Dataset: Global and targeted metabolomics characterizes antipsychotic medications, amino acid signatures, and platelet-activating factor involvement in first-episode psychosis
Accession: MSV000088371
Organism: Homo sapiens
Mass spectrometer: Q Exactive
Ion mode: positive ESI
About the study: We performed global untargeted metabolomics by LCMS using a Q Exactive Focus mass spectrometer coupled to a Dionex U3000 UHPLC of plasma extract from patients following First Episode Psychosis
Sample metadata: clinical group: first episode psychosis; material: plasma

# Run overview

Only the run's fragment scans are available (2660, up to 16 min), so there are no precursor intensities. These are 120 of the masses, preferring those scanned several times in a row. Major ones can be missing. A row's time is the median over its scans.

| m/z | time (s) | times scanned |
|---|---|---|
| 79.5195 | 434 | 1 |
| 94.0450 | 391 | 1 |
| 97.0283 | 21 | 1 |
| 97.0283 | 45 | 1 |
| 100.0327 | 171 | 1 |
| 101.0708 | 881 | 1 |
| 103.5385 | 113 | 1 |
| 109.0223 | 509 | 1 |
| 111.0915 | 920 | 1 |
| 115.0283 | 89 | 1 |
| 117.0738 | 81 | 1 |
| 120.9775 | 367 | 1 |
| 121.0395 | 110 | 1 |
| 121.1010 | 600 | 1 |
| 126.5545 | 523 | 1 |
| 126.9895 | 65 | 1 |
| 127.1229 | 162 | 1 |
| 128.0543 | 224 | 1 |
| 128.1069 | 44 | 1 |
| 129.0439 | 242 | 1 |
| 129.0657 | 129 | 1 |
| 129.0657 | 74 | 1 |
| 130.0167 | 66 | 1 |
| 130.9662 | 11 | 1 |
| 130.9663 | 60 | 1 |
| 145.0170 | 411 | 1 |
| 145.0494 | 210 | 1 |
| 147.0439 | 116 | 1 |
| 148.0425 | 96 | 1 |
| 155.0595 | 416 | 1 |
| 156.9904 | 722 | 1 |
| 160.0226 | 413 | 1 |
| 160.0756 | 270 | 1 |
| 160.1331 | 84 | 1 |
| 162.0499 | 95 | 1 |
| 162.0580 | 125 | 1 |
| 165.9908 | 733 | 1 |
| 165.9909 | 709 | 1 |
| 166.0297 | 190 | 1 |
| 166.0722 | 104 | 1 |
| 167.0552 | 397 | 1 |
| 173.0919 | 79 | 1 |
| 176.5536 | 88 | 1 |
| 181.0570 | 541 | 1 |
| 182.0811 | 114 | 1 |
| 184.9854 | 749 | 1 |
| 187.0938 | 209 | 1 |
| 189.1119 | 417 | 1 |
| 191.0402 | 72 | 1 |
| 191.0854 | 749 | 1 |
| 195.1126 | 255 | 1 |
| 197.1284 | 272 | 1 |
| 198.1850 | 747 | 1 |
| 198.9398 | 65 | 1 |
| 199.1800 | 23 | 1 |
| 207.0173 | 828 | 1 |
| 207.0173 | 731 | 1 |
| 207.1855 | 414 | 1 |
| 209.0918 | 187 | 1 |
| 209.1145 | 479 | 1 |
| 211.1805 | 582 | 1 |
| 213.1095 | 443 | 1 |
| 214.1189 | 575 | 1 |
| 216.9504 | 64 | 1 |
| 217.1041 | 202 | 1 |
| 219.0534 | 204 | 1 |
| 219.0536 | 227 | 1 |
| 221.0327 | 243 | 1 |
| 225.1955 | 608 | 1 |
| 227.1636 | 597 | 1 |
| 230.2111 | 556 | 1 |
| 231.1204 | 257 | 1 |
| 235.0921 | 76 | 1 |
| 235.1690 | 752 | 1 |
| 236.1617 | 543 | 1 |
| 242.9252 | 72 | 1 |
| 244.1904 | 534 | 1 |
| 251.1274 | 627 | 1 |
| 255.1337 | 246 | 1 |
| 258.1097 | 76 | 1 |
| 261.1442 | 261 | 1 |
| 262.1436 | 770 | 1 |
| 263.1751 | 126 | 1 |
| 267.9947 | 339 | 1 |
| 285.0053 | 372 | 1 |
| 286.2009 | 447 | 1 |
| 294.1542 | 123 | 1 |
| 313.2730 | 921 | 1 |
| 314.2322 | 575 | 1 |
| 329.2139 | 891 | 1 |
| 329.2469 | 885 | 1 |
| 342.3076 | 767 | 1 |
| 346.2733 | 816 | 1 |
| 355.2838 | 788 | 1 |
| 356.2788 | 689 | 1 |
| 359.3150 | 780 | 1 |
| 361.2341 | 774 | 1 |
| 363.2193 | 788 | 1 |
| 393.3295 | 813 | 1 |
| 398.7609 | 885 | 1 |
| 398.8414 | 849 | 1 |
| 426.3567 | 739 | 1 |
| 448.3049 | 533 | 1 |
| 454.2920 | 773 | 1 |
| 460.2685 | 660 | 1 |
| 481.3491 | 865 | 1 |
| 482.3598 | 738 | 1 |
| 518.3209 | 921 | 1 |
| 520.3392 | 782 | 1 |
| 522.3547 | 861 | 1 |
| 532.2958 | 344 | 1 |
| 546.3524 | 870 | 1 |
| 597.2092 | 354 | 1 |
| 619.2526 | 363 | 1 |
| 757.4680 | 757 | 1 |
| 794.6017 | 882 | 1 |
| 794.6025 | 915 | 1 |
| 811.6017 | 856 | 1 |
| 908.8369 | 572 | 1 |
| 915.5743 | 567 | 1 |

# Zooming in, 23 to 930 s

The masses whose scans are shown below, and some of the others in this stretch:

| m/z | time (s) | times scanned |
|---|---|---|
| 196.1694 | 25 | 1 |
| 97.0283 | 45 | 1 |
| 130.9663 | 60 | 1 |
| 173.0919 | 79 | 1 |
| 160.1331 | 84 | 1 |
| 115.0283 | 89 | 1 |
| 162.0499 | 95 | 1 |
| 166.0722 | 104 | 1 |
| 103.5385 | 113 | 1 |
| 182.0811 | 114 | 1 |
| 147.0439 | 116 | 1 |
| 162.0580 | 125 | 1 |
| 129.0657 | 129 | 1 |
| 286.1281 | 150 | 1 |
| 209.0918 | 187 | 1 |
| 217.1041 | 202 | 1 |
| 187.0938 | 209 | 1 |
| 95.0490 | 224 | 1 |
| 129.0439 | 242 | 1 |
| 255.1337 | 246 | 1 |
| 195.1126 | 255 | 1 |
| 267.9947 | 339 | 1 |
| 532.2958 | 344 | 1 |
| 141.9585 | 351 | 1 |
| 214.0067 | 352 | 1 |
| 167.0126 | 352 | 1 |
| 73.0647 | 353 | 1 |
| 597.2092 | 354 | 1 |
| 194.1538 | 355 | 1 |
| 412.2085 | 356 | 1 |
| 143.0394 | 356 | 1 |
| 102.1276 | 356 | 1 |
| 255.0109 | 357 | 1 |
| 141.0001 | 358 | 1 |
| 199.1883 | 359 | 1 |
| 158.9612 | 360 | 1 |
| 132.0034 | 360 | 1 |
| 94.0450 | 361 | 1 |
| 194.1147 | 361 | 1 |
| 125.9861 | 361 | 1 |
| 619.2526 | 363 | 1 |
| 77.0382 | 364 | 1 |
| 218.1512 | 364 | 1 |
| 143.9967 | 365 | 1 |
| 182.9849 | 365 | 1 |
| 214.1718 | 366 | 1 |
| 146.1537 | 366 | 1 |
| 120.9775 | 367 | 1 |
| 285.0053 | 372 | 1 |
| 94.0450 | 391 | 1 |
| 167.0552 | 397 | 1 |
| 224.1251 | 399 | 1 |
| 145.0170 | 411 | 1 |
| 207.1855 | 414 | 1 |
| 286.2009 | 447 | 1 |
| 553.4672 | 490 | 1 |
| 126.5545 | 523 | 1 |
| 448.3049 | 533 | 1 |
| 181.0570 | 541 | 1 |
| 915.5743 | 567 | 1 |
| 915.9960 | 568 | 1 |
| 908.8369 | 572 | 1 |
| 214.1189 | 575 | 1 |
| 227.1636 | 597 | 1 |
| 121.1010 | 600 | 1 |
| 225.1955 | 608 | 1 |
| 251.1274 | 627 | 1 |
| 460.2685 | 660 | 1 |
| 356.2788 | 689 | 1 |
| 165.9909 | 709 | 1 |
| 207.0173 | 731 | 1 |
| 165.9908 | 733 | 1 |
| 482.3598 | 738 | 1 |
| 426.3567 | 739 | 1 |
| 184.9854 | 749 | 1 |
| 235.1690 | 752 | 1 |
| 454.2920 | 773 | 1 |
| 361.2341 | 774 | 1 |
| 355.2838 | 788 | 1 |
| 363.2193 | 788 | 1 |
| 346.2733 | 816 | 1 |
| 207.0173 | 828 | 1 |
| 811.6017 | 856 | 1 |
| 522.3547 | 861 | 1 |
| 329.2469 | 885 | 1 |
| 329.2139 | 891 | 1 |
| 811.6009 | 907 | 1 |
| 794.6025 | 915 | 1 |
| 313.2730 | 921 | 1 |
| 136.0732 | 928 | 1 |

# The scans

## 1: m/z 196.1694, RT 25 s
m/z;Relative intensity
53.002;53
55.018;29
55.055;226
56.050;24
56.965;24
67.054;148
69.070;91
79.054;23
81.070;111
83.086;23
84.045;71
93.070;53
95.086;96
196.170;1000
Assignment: Likely formula C12H21NO ([M+H]+, ion C12H22NO+).
Possible structures for C12H21NO [M+H]+ (probability): 5-[(E)-oct-1-enyl]pyrrolidin-2-one, CCCCCCC=CC1CCC(=O)N1 (0.16); something else (0.84)
Peaks: 196.170 precursor; 95.086 C7H11+; 93.070 C7H9+; 84.045 C4H6NO+; 83.086 C6H11+; 81.070 C6H9+; 79.054 C6H7+; 69.070 C5H9+; 67.054 C5H7+; 56.050 C3H6N+; 55.055 C4H7+; 55.018 C3H3O+; 53.002 C3HO+

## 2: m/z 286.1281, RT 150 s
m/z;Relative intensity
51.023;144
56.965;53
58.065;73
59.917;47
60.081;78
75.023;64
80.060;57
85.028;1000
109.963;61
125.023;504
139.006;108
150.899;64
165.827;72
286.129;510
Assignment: Ion formula probably C13H20NO6+.
Peaks: 286.129 precursor; 125.023 C6H5O3+; 85.028 C4H5O2+; 60.081 C3H10N+; 58.065 C3H8N+; 51.023 C4H3+

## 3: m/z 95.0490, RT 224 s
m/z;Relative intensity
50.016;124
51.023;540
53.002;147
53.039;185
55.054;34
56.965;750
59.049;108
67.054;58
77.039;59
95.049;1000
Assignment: Likely formula C6H6O ([M+H]+, ion C6H7O+). Likely class: Phenols.
Possible structures for C6H6O [M+H]+ (probability): Phenol, Oc1ccccc1 (0.43); something else (0.57)
Peaks: 95.049 precursor; 77.039 C6H5+ loss of H2O; 67.054 C5H7+ loss of CO; 53.039 C4H5+ loss of C2H2O; 53.002 C3HO+ loss of C3H6; 51.023 C4H3+ loss of C2H4O; 50.016 C4H2+•

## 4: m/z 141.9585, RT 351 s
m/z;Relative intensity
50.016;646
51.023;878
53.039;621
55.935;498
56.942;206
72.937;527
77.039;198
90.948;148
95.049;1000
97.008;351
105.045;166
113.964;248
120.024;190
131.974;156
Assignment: Reads as iron adduct ion (FeC3H4NO2+).

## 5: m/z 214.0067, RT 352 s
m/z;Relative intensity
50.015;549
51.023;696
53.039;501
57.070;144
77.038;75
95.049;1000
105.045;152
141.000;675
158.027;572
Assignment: Not annotated.

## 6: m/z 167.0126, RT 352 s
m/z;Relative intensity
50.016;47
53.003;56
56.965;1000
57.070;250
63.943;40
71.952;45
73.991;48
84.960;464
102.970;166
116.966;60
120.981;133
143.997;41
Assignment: Likely inorganic or metal-containing ion.

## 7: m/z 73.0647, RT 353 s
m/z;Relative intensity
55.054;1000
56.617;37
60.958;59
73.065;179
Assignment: Likely formula C4H8O ([M+H]+, ion C4H9O+). Likely class: Organooxygen compounds.
Possible structures for C4H8O [M+H]+ (probability): 2-methylpropanal, CC(C)C=O (0.17); 3-Buten-1-ol, C=CCCO (0.07); Cyclobutanol, OC1CCC1 (0.06); Butanone, CCC(C)=O (0.06); something else (0.64)
Peaks: 73.065 precursor; 55.054 C4H7+ loss of H2O

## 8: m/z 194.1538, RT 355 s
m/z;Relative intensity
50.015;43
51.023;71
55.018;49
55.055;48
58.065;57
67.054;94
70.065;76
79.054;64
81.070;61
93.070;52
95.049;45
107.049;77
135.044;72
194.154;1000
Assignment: Likely formula C12H19NO ([M+H]+, ion C12H20NO+).
Possible structures for C12H19NO [M+H]+ (probability): 1-azatricyclo[7.3.1.05,13]tridecan-2-one, O=C1CCC2CCCC3CCCN1C32 (0.16); something else (0.84)
Peaks: 194.154 precursor; 107.049 C7H7O+ loss of C5H13N; 95.049 C6H7O+ loss of C6H13N; 93.070 C7H9+; 81.070 C6H9+; 79.054 C6H7+; 70.065 C4H8N+; 67.054 C5H7+; 58.065 C3H8N+; 55.055 C4H7+; 55.018 C3H3O+; 51.023 C4H3+; 50.015 C4H2+•

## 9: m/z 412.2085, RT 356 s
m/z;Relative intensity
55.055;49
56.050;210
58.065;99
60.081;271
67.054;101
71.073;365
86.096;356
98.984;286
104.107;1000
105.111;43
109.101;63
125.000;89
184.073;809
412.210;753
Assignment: A weak lead: LPC 9:1;O, C17H34NO8P, [M+H]+.
Peaks: 412.210 precursor; 184.073 C5H15NO4P+; 125.000 C2H6O4P+; 109.101 C8H13+; 104.107 C5H14NO+; 98.984 H4O4P+; 86.096 C5H12N+; 67.054 C5H7+; 60.081 C3H10N+; 58.065 C3H8N+; 56.050 C3H6N+; 55.055 C4H7+

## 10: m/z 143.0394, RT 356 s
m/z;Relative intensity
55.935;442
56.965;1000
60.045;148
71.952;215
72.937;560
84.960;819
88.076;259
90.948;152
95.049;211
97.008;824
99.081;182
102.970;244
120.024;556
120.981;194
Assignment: Small ions: 95.049 C6H7O+.

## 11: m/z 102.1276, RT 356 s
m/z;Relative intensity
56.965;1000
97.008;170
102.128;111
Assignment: Ion formula probably C6H16N+. Some main peaks are unassigned, so the spectrum may be mixed.

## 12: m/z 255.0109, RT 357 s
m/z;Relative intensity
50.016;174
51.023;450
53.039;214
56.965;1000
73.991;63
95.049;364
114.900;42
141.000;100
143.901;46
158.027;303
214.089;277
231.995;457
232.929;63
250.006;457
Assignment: Small ions: 53.039 C4H5+, 51.023 C4H3+.

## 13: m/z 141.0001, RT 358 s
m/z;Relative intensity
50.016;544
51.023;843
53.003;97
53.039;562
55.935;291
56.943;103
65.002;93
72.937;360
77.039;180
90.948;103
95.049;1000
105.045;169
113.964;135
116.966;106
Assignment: Composition C6H5O2S+; not identified further. Some main peaks are unassigned, so the spectrum may be mixed.

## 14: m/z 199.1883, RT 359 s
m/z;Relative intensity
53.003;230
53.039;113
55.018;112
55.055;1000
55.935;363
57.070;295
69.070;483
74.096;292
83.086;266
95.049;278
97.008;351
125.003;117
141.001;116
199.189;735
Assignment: Small ions: 74.096 C4H12N+.

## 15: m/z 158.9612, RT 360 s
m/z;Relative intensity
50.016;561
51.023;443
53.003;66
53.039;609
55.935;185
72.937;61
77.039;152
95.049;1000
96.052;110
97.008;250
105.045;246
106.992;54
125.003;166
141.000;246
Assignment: No confident match or formula.

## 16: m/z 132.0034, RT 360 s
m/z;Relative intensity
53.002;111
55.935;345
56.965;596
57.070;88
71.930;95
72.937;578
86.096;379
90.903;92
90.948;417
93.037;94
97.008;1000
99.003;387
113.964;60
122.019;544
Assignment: Not annotated.

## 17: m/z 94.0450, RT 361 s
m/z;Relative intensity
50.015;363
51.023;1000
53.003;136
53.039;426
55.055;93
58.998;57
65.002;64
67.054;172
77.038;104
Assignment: Not annotated.

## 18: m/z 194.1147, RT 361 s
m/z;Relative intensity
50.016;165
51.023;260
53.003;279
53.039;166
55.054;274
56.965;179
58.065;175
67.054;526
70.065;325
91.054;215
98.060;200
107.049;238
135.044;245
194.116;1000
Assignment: Ion formula probably C11H16NO2+.
Peaks: 194.116 precursor; 135.044 C8H7O2+ loss of C3H9N; 107.049 C7H7O+ loss of C4H9NO; 98.060 C5H8NO+ loss of C6H8O; 91.054 C7H7+; 70.065 C4H8N+; 67.054 C5H7+; 58.065 C3H8N+; 55.054 C4H7+; 53.039 C4H5+; 53.003 C3HO+; 51.023 C4H3+; 50.016 C4H2+•

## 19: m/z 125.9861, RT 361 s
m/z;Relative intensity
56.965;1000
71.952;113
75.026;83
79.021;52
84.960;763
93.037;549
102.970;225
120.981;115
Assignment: Likely inorganic or metal-containing ion.

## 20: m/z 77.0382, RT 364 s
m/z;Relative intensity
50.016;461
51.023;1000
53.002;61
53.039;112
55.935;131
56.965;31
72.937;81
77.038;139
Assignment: [M+H-H2O]+ of C6H6O; best candidate, uncertain: Phenol, Oc1ccccc1.
Possible structures for C6H6O [M+H-H2O]+ (probability): Phenol, Oc1ccccc1 (0.68); something else (0.32)
Peaks: 77.038 precursor; 51.023 C4H3+ loss of C2H2; 50.016 C4H2+•

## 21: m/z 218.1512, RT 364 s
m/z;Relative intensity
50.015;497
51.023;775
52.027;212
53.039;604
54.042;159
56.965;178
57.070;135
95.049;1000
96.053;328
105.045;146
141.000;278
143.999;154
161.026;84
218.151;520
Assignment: Likely formula C12H21NO ([M+Na]+, ion C12H21NNaO+). This ion alone may not settle the call.
Peaks: 218.151 precursor; 95.049 C6H7O+; 57.070 C4H9+; 53.039 C4H5+; 51.023 C4H3+; 50.015 C4H2+•

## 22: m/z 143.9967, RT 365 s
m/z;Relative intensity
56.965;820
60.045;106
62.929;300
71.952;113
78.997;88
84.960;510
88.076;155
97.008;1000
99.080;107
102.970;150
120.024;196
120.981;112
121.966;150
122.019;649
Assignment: Likely inorganic or metal-containing ion. A better scan would help confirm this.

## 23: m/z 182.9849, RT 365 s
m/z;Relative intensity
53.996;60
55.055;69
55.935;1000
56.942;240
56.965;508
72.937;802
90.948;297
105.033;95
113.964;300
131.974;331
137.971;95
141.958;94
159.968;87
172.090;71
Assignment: Likely inorganic or metal-containing ion.

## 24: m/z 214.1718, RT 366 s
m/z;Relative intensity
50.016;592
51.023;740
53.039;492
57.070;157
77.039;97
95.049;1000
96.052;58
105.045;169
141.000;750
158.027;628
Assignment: Unknown.

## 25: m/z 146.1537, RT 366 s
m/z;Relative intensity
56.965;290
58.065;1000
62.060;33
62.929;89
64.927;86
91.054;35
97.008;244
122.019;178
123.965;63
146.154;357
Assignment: Ion formula probably C8H20NO+.
Peaks: 146.154 precursor; 58.065 C3H8N+ loss of C5H12O

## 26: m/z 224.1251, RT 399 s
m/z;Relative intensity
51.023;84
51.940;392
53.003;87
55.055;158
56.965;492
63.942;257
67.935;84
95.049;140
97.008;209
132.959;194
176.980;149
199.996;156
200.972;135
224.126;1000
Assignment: Small ions: 55.055 C4H7+.

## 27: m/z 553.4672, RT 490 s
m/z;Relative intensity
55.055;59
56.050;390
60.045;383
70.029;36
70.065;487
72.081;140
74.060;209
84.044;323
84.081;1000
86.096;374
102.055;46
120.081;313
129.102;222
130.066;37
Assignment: Small ions: 129.102 C6H13N2O+, 120.081 C8H10N+, 86.096 C5H12N+, 84.081 C5H10N+, 84.044 C4H6NO+, 74.060 C3H8NO+, 72.081 C4H10N+, 70.065 C4H8N+, 60.045 C2H6NO+, 56.050 C3H6N+, 55.055 C4H7+. Ranked ion formulas (unconfirmed): C31H61N4O4+ 0.29.

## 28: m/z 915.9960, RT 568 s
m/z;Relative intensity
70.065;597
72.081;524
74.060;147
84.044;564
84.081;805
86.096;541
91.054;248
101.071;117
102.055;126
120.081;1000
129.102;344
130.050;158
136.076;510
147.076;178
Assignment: Small ions: 147.076 C5H11N2O3+, 136.076 C8H10NO+, 130.050 C5H8NO3+, 129.102 C6H13N2O+, 120.081 C8H10N+, 102.055 C4H8NO2+, 101.071 C4H9N2O+, 91.054 C7H7+, 86.096 C5H12N+, 84.081 C5H10N+, 84.044 C4H6NO+, 74.060 C3H8NO+, 72.081 C4H10N+, 70.065 C4H8N+.

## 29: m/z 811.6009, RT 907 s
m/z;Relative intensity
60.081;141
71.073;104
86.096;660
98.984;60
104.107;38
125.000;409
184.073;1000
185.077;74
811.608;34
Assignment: A weak lead: PC 38:4, C46H84NO8P, [M+H]+. What was isolated is the M+1 isotope of that ion.

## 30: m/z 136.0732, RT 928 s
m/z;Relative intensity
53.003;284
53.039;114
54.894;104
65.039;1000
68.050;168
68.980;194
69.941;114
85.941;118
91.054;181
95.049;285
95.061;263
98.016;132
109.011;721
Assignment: [M+Na]+ of C6H11NO; best candidate, uncertain: Caprolactam, OC1=NCCCCC1. This ion alone may not settle the call.
Peaks: 95.049 C6H7O+; 68.050 C4H6N+ loss of C2H5NaO; 65.039 C5H5+; 53.039 C4H5+ loss of C2H6NNaO; 53.003 C3HO+

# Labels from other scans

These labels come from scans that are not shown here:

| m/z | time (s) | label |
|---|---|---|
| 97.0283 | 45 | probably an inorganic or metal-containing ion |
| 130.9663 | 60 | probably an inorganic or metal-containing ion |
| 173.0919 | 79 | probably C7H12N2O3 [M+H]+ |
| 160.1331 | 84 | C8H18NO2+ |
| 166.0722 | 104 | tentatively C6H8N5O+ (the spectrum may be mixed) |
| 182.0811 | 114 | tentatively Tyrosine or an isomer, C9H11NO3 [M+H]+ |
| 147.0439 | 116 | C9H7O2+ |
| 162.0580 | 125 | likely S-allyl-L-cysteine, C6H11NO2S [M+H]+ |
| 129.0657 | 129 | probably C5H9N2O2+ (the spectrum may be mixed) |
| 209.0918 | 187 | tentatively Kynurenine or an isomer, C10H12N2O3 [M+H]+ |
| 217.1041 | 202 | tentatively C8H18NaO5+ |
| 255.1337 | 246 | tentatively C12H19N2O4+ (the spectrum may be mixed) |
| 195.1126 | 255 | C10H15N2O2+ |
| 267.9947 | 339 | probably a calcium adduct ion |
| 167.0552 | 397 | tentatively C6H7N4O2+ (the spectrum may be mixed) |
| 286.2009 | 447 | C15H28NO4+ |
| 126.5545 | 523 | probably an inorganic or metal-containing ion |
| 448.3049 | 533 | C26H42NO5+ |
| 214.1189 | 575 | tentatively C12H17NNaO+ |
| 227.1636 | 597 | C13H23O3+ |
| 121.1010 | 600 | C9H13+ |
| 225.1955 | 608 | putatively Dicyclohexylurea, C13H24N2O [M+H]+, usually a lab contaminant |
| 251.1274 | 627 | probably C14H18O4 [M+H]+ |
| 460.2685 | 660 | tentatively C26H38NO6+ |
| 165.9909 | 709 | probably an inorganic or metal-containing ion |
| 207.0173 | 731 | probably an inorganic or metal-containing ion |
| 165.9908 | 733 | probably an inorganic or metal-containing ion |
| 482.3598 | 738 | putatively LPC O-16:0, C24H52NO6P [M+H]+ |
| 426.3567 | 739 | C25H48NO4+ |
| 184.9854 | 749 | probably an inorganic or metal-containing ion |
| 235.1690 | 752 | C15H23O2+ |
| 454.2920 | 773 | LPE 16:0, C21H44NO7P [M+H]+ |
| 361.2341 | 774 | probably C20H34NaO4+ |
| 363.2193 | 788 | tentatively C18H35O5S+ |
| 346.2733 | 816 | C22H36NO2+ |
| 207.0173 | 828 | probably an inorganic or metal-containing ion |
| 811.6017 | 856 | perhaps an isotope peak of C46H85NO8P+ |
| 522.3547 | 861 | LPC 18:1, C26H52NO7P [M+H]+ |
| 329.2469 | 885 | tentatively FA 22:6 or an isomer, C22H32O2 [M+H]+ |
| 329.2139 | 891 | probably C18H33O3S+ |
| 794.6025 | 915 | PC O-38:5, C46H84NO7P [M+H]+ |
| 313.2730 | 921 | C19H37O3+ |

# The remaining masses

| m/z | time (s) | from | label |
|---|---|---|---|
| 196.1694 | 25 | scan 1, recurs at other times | probably C12H21NO [M+H]+ (perhaps background, or a peak's tail) |
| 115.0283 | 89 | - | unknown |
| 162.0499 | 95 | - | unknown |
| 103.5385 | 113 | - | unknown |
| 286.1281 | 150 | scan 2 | tentatively C13H20NO6+ |
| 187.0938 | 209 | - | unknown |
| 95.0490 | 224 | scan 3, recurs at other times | probably C6H6O [M+H]+ (perhaps background, or a peak's tail) |
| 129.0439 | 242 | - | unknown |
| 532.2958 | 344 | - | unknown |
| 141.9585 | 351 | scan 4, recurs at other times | probably an iron adduct ion (perhaps background, or a peak's tail) |
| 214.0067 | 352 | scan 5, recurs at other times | unknown (perhaps background, or a peak's tail) |
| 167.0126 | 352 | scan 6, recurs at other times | probably an inorganic or metal-containing ion (perhaps background, or a peak's tail) |
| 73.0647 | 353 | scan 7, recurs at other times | probably C4H8O [M+H]+ (perhaps background, or a peak's tail) |
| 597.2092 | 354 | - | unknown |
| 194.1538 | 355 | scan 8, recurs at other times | probably C12H19NO [M+H]+ (perhaps background, or a peak's tail) |
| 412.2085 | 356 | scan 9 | tentatively LPC 9:1;O, C17H34NO8P [M+H]+ |
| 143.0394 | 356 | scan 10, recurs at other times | unknown (perhaps background, or a peak's tail) |
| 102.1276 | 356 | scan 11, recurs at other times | tentatively C6H16N+ (the spectrum may be mixed) (perhaps background, or a peak's tail) |
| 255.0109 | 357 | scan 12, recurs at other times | unknown (perhaps background, or a peak's tail) |
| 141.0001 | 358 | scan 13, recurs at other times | probably C6H5O2S+ (the spectrum may be mixed) (perhaps background, or a peak's tail) |
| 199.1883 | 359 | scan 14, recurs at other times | unknown (perhaps background, or a peak's tail) |
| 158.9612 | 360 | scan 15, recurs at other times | unknown (perhaps background, or a peak's tail) |
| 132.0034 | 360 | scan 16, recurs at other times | unknown (perhaps background, or a peak's tail) |
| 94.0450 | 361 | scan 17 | unknown |
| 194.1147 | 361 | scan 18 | tentatively C11H16NO2+ |
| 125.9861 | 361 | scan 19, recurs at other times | probably an inorganic or metal-containing ion (perhaps background, or a peak's tail) |
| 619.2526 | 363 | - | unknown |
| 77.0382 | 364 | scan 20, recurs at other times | tentatively Phenol, C6H6O [M+H-H2O]+ (perhaps background, or a peak's tail) |
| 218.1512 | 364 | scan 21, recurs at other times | probably C12H21NO [M+Na]+ (perhaps background, or a peak's tail) |
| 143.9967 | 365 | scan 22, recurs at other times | probably an inorganic or metal-containing ion (perhaps background, or a peak's tail) |
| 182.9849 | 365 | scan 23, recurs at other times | probably an inorganic or metal-containing ion (perhaps background, or a peak's tail) |
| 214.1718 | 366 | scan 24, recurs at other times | unknown (perhaps background, or a peak's tail) |
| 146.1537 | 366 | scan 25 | tentatively C8H20NO+ |
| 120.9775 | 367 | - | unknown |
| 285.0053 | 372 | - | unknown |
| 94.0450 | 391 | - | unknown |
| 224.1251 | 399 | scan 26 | unknown |
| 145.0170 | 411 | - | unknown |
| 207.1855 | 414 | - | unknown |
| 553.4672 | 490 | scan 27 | unknown |
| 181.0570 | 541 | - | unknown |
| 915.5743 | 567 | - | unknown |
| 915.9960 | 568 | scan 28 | unknown |
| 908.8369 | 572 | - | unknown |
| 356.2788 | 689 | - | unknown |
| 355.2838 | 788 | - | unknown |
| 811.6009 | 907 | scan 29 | perhaps an isotope peak of C46H85NO8P+ |
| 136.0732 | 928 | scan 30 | tentatively Caprolactam, C6H11NO [M+Na]+, usually a lab contaminant |